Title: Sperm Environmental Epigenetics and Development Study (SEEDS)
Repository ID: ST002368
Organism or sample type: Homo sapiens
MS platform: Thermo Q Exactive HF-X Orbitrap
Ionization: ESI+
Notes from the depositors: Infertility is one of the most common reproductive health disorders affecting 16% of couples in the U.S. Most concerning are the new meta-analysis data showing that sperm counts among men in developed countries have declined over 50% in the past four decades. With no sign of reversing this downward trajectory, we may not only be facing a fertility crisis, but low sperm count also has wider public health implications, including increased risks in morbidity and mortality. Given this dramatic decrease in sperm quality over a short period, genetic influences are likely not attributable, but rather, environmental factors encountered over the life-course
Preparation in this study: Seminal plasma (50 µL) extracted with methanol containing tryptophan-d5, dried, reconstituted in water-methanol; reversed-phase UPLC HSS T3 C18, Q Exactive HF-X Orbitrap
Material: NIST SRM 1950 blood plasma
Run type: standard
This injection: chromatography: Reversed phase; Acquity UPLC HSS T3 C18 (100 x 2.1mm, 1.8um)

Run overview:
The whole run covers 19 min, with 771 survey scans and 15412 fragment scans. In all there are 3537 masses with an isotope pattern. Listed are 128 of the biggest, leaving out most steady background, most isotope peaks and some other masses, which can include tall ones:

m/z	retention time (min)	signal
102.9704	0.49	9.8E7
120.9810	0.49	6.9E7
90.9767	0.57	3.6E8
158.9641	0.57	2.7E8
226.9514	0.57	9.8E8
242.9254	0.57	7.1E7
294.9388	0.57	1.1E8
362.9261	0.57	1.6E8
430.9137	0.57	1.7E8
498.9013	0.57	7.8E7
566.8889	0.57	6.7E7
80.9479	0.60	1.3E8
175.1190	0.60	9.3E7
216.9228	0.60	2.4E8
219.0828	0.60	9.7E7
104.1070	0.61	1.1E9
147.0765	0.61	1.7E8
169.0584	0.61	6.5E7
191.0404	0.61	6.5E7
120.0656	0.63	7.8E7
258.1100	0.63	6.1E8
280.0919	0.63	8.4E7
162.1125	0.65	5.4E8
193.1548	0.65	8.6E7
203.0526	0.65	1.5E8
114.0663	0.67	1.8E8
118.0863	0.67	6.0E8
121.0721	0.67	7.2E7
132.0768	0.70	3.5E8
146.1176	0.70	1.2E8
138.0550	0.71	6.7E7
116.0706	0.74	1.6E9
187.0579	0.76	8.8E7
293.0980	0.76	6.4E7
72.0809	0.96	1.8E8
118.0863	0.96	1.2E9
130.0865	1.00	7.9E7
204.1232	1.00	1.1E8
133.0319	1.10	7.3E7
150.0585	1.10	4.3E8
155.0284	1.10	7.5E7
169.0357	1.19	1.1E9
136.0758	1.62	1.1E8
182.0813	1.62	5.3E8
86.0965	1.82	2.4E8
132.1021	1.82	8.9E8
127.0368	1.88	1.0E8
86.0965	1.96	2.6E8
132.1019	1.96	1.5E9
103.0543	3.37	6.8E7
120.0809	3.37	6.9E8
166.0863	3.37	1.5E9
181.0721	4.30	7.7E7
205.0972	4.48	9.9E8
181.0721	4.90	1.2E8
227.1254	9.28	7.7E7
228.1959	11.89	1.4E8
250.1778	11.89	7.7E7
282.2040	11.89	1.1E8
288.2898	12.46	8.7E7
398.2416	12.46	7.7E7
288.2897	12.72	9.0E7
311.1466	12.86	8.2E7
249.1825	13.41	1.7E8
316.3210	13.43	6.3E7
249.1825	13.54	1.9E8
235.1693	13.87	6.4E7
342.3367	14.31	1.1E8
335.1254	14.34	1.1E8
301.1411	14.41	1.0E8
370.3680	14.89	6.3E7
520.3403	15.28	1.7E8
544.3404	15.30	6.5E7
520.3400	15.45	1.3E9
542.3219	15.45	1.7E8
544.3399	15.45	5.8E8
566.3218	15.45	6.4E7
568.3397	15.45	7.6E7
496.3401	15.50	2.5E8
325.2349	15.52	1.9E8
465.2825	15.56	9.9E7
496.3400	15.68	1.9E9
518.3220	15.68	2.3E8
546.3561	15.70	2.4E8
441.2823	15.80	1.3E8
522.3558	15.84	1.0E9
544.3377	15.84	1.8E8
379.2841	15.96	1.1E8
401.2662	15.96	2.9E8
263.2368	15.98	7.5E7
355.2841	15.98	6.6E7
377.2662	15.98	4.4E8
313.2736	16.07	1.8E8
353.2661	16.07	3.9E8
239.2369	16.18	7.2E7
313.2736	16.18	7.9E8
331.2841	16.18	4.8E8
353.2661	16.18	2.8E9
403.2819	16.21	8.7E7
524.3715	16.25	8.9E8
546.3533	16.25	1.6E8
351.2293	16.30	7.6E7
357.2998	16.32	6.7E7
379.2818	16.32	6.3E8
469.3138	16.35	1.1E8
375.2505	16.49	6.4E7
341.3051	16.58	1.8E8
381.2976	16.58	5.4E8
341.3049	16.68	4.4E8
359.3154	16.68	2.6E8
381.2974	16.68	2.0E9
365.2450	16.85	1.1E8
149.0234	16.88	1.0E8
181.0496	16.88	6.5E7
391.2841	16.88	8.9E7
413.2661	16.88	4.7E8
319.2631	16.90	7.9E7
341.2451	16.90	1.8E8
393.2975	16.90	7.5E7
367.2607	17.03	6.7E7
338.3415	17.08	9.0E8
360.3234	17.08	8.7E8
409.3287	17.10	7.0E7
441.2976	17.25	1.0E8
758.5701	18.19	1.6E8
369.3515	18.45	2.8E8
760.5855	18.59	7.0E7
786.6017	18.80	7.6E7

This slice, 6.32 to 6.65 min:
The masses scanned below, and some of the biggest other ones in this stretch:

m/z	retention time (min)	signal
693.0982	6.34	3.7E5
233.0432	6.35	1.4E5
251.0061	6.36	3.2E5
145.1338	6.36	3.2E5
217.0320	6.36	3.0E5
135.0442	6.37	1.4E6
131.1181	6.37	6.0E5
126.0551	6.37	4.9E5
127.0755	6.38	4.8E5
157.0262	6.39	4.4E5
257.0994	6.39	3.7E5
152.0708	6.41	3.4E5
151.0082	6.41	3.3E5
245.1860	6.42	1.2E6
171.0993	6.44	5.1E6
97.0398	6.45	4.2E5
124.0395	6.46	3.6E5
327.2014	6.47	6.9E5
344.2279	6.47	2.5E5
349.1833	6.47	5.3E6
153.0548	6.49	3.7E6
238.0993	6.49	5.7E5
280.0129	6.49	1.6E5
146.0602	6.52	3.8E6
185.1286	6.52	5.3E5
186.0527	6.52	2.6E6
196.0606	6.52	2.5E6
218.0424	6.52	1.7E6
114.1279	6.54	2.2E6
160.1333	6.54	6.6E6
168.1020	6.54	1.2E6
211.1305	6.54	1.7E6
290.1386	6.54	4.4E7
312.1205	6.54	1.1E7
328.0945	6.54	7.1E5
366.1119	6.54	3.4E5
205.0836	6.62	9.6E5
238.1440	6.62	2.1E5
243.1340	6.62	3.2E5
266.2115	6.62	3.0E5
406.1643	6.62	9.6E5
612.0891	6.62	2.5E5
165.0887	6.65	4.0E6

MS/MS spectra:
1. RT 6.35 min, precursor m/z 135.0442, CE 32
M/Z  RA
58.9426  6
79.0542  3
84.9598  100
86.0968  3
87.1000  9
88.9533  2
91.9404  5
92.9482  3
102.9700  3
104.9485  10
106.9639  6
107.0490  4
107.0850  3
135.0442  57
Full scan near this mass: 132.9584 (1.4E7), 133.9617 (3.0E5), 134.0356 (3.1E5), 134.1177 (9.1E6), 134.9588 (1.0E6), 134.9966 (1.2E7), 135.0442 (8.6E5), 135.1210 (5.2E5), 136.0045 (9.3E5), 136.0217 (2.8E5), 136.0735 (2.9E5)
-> Ion formula probably C8H7O2+. Another ion of the same compound would help confirm this. Some main peaks are unassigned, so the spectrum may be mixed. The spectrum may be mixed.

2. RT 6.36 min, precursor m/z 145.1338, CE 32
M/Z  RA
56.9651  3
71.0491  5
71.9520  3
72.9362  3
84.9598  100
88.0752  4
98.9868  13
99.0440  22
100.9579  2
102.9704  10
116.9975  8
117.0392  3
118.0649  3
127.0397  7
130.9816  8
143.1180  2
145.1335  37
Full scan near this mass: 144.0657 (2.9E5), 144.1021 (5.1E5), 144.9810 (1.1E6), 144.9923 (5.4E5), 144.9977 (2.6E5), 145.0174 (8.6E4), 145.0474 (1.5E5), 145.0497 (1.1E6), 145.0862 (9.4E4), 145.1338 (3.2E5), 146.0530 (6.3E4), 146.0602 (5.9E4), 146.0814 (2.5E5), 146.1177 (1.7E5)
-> Ion formula probably C7H17N2O+. Some main peaks are unassigned, so the spectrum may be mixed. The spectrum may be mixed.

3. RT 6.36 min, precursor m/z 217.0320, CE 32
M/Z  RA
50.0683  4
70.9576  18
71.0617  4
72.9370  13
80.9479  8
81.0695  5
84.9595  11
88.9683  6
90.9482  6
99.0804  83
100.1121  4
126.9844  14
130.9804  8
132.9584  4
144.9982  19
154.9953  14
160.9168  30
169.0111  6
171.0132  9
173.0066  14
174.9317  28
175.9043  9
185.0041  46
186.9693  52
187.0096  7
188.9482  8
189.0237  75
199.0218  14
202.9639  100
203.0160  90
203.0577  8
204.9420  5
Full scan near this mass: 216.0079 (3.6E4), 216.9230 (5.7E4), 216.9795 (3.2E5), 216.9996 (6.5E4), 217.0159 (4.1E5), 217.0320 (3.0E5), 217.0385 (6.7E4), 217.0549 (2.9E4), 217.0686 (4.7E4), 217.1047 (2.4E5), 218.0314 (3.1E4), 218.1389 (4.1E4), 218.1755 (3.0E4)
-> Ion formula probably C6H10NaO7+. This spectrum alone may not be enough to confirm it. The spectrum may be mixed.

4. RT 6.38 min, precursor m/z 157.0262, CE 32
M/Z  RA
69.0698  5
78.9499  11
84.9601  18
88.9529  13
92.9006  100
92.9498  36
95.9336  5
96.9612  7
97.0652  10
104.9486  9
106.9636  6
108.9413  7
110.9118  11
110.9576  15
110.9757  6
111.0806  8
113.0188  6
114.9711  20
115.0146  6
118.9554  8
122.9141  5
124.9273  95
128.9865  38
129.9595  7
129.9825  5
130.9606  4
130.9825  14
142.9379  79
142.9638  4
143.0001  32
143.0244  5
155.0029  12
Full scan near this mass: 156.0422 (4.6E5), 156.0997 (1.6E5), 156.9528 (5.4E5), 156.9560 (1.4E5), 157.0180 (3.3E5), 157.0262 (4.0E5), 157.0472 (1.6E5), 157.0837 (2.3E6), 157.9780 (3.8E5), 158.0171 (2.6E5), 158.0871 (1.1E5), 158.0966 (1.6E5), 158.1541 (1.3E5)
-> Reads as inorganic or metal-containing ion. The spectrum may be mixed.

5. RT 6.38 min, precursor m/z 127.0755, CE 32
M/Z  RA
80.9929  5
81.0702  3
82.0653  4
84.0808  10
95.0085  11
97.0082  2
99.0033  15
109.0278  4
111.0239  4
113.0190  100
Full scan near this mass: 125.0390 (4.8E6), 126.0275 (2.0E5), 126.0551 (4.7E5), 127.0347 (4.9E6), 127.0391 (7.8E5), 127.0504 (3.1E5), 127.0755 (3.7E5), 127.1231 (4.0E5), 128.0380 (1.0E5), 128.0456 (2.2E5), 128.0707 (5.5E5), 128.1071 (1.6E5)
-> Ion formula probably C7H11O2+. Another ion of the same compound would help confirm this. Some main peaks are unassigned, so the spectrum may be mixed. The spectrum may be mixed.

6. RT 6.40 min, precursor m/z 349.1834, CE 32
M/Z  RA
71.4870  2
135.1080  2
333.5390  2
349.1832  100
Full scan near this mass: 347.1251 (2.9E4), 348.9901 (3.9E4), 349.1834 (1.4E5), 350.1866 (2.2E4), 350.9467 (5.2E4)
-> Composition C14H30NaO8+; not identified further. Another ion of the same compound would help confirm this.

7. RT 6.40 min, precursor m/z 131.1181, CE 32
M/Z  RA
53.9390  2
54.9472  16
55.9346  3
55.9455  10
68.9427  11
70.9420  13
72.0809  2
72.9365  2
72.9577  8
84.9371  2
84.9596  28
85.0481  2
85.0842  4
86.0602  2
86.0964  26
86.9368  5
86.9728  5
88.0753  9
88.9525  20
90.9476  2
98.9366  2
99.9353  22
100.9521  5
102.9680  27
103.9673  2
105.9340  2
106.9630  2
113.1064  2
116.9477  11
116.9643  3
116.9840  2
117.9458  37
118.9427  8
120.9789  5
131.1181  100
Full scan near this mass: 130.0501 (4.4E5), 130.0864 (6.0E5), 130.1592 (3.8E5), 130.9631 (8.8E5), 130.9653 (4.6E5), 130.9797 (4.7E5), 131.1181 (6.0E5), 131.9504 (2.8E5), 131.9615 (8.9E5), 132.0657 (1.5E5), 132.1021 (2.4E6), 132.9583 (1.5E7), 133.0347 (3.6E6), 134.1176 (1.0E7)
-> Reads as inorganic or metal-containing ion. The spectrum may be mixed.

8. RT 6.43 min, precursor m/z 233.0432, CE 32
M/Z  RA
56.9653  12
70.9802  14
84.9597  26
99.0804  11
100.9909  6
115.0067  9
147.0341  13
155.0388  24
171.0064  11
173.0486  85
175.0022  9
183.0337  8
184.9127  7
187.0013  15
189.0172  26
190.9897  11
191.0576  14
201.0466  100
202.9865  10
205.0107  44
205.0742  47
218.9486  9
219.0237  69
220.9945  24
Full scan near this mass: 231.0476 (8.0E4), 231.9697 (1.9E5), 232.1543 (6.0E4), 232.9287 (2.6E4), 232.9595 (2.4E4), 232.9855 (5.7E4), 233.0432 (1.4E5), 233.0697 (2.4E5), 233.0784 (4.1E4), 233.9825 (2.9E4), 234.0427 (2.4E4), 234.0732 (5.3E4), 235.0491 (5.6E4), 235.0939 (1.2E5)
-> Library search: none. No formula scored well. The spectrum may be mixed.

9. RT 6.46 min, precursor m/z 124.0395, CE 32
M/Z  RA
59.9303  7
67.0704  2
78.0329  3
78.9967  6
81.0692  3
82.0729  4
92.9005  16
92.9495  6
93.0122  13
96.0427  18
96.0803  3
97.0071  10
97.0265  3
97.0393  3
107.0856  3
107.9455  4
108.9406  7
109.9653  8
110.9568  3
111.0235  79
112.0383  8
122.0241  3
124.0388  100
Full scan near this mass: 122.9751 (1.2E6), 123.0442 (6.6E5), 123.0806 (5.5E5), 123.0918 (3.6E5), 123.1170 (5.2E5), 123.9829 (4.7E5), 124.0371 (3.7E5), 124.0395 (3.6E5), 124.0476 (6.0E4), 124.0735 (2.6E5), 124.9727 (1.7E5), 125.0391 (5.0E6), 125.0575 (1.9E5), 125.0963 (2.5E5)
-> Ion formula probably C6H6NO2+. This spectrum alone may not be enough to confirm it. The spectrum may be mixed.

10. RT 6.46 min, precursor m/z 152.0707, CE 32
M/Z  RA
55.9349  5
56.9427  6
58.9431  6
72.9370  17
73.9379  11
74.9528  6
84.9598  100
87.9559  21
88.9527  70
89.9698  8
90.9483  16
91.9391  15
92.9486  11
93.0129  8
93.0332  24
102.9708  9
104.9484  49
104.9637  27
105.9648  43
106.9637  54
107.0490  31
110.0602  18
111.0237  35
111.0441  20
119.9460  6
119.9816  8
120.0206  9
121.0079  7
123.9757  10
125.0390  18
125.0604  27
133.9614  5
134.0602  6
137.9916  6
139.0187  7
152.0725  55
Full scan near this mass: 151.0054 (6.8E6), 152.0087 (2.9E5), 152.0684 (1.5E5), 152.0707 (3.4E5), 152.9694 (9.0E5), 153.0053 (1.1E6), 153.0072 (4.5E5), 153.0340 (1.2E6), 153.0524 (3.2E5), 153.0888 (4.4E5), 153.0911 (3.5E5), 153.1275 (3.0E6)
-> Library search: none. No formula scored well. Neutral losses: CH3NO to 107.0490. Low-mass fragments fit 111.0441 C6H7O2+, 110.0602 C6H8NO+, 107.0490 C7H7O+, 93.0332 C6H5O+. The spectrum may be mixed.

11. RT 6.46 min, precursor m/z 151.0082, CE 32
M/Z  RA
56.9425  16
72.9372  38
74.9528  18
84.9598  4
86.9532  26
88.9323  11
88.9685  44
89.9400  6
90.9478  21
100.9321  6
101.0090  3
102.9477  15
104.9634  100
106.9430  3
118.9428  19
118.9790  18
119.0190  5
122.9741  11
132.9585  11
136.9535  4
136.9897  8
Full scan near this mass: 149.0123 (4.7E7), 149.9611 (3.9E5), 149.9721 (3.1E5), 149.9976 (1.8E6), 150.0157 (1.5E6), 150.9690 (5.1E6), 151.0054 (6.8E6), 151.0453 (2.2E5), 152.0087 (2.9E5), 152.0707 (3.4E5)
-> Reads as inorganic or metal-containing ion. The spectrum may be mixed.

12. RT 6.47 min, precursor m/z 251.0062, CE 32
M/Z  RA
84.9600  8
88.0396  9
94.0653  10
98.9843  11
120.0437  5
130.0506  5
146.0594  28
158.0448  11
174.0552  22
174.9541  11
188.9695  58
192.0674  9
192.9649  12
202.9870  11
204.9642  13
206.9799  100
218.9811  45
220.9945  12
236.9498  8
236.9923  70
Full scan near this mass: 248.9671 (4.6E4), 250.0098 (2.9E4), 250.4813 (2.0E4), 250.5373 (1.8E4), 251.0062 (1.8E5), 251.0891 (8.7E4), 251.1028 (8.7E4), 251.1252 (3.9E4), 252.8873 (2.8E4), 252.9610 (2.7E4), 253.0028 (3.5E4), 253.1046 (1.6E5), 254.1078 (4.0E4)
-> Reads as inorganic or metal-containing ion. The spectrum may be mixed.

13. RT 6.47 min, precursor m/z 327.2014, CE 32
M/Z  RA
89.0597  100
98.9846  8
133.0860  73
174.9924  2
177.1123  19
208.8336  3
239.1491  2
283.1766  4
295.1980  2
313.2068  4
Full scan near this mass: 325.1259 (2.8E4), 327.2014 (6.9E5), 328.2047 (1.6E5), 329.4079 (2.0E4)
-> Comes out with scan 6, and the two masses fit one molecule, C14H30O8, as [M+Na]+ there and [M+H]+ here. [M+H]+ of C14H30O8: heptaethylene glycol, OCCOCCOCCOCCOCCOCCOCCO. Class: Organooxygen compounds.
Ranked candidates for C14H30O8 [M+H]+:
  heptaethylene glycol, OCCOCCOCCOCCOCCOCCOCCO, p=0.98
  other, p=0.02
Annotated peaks:
  89.0597: C4H9O2+ (*CCOCCO)
  133.0860: C6H13O3+ (*CCOCCOCCO)
  177.1123: C8H17O4+ (*CCOCCOCCOCCO)

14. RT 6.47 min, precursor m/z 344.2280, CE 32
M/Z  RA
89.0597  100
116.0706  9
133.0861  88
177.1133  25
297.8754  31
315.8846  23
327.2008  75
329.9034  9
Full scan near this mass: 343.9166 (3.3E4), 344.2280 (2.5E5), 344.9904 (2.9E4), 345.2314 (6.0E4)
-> Elutes with scan 13, and the two masses fit one molecule, C14H30O8, as [M+H]+ there and [M+NH4]+ here. [M+NH4]+ of C14H30O8: heptaethylene glycol, OCCOCCOCCOCCOCCOCCOCCO. Class: Organooxygen compounds.
Ranked candidates for C14H30O8 [M+NH4]+:
  heptaethylene glycol, OCCOCCOCCOCCOCCOCCOCCO, p=0.93
  other, p=0.07
Annotated peaks:
  89.0597: C4H9O2+ (*CCOCCO)
  133.0861: C6H13O3+ (*CCOCCOCCO)
  177.1133: C8H17O4+ (*CCOCCOCCOCCO)
  327.2008: C14H31O8+

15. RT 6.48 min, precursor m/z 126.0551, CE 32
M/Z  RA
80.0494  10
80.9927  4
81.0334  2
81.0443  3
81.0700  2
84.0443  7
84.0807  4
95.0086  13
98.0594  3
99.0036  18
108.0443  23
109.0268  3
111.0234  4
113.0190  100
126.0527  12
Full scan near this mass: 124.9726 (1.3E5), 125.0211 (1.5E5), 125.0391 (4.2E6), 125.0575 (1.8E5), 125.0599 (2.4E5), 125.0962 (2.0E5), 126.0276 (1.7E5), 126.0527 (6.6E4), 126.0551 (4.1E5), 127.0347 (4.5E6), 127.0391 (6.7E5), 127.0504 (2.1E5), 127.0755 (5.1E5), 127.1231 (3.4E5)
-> Ion formula probably C6H8NO2+. Some main peaks are unassigned, so the spectrum may be mixed. The spectrum may be mixed.

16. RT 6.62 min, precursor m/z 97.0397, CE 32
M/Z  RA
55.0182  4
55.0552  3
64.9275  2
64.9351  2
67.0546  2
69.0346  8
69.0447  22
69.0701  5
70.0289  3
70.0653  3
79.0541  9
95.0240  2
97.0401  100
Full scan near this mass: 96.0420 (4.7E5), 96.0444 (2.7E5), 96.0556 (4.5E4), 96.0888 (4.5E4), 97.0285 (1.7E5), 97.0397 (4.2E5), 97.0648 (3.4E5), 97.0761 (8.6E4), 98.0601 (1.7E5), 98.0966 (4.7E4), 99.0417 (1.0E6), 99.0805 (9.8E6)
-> Likely formula C4H4N2O ([M+H]+, ion C4H5N2O+). A better scan would help confirm this. The spectrum may be mixed.
Ranked candidates for C4H4N2O [M+H]+:
  1H-imidazole-5-carbaldehyde, O=Cc1cnc[nH]1, p=0.42
  other, p=0.58
Annotated peaks:
  55.0182: C3H3O+
  69.0447: C3H5N2+
  70.0289: C3H4NO+
  97.0401: C4H5N2O+ (precursor)

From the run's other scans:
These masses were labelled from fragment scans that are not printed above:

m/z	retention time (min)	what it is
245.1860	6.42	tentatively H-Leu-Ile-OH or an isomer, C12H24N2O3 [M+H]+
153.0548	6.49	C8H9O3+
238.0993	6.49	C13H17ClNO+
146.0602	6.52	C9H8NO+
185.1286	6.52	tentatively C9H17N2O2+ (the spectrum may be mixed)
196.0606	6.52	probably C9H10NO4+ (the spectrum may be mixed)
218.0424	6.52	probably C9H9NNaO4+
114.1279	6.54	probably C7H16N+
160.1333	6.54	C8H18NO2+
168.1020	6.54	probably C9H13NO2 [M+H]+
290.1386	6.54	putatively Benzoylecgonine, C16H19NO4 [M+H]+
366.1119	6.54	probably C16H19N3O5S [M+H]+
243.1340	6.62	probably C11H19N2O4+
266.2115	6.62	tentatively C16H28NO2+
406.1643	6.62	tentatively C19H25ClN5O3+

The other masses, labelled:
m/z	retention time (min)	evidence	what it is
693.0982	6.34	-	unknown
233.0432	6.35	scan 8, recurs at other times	unknown (perhaps background, or a peak's tail)
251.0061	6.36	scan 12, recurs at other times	probably an inorganic or metal-containing ion (perhaps background, or a peak's tail)
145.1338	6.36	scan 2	tentatively C7H17N2O+ (the spectrum may be mixed)
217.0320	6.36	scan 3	tentatively C6H10NaO7+ (the spectrum may be mixed)
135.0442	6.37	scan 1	tentatively C8H7O2+ (the spectrum may be mixed)
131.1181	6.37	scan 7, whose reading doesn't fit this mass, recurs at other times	unknown (perhaps background, or a peak's tail)
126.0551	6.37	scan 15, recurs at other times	tentatively C6H8NO2+ (the spectrum may be mixed) (perhaps background, or a peak's tail)
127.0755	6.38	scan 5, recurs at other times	tentatively C7H11O2+ (the spectrum may be mixed) (perhaps background, or a peak's tail)
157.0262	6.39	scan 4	probably an inorganic or metal-containing ion
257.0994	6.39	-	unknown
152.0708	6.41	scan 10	unknown
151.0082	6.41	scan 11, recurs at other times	probably an inorganic or metal-containing ion (perhaps background, or a peak's tail)
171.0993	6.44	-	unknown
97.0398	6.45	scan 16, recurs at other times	probably C4H4N2O [M+H]+ (the spectrum may be mixed) (perhaps background, or a peak's tail)
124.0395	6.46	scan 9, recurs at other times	tentatively C6H6NO2+ (the spectrum may be mixed) (perhaps background, or a peak's tail)
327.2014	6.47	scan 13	heptaethylene glycol, C14H30O8 [M+H]+, usually a lab contaminant
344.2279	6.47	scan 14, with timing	probably [M+NH4]+ of the molecule that gives 327.2014 (heptaethylene glycol), usually a lab contaminant
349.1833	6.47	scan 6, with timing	probably [M+Na]+ of the molecule that gives 327.2014 (heptaethylene glycol), usually a lab contaminant
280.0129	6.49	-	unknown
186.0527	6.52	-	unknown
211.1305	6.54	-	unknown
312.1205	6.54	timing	probably [M+Na]+ of the molecule that gives 290.1386 (putatively Benzoylecgonine)
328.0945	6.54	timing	probably [M+K]+ of the molecule that gives 290.1386 (putatively Benzoylecgonine)
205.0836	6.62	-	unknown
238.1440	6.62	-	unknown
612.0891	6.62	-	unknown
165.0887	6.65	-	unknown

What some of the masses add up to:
- At 6.47 min, 3 masses probably come from one molecule, heptaethylene glycol (C14H30O8), usually a lab contaminant: 327.2014 [M+H]+, 349.1833 [M+Na]+ and 344.2279 [M+NH4]+.
- At 6.54 min, 3 masses probably come from one molecule, putatively Benzoylecgonine (C16H19NO4): 290.1386 [M+H]+, 312.1205 [M+Na]+ and 328.0945 [M+K]+.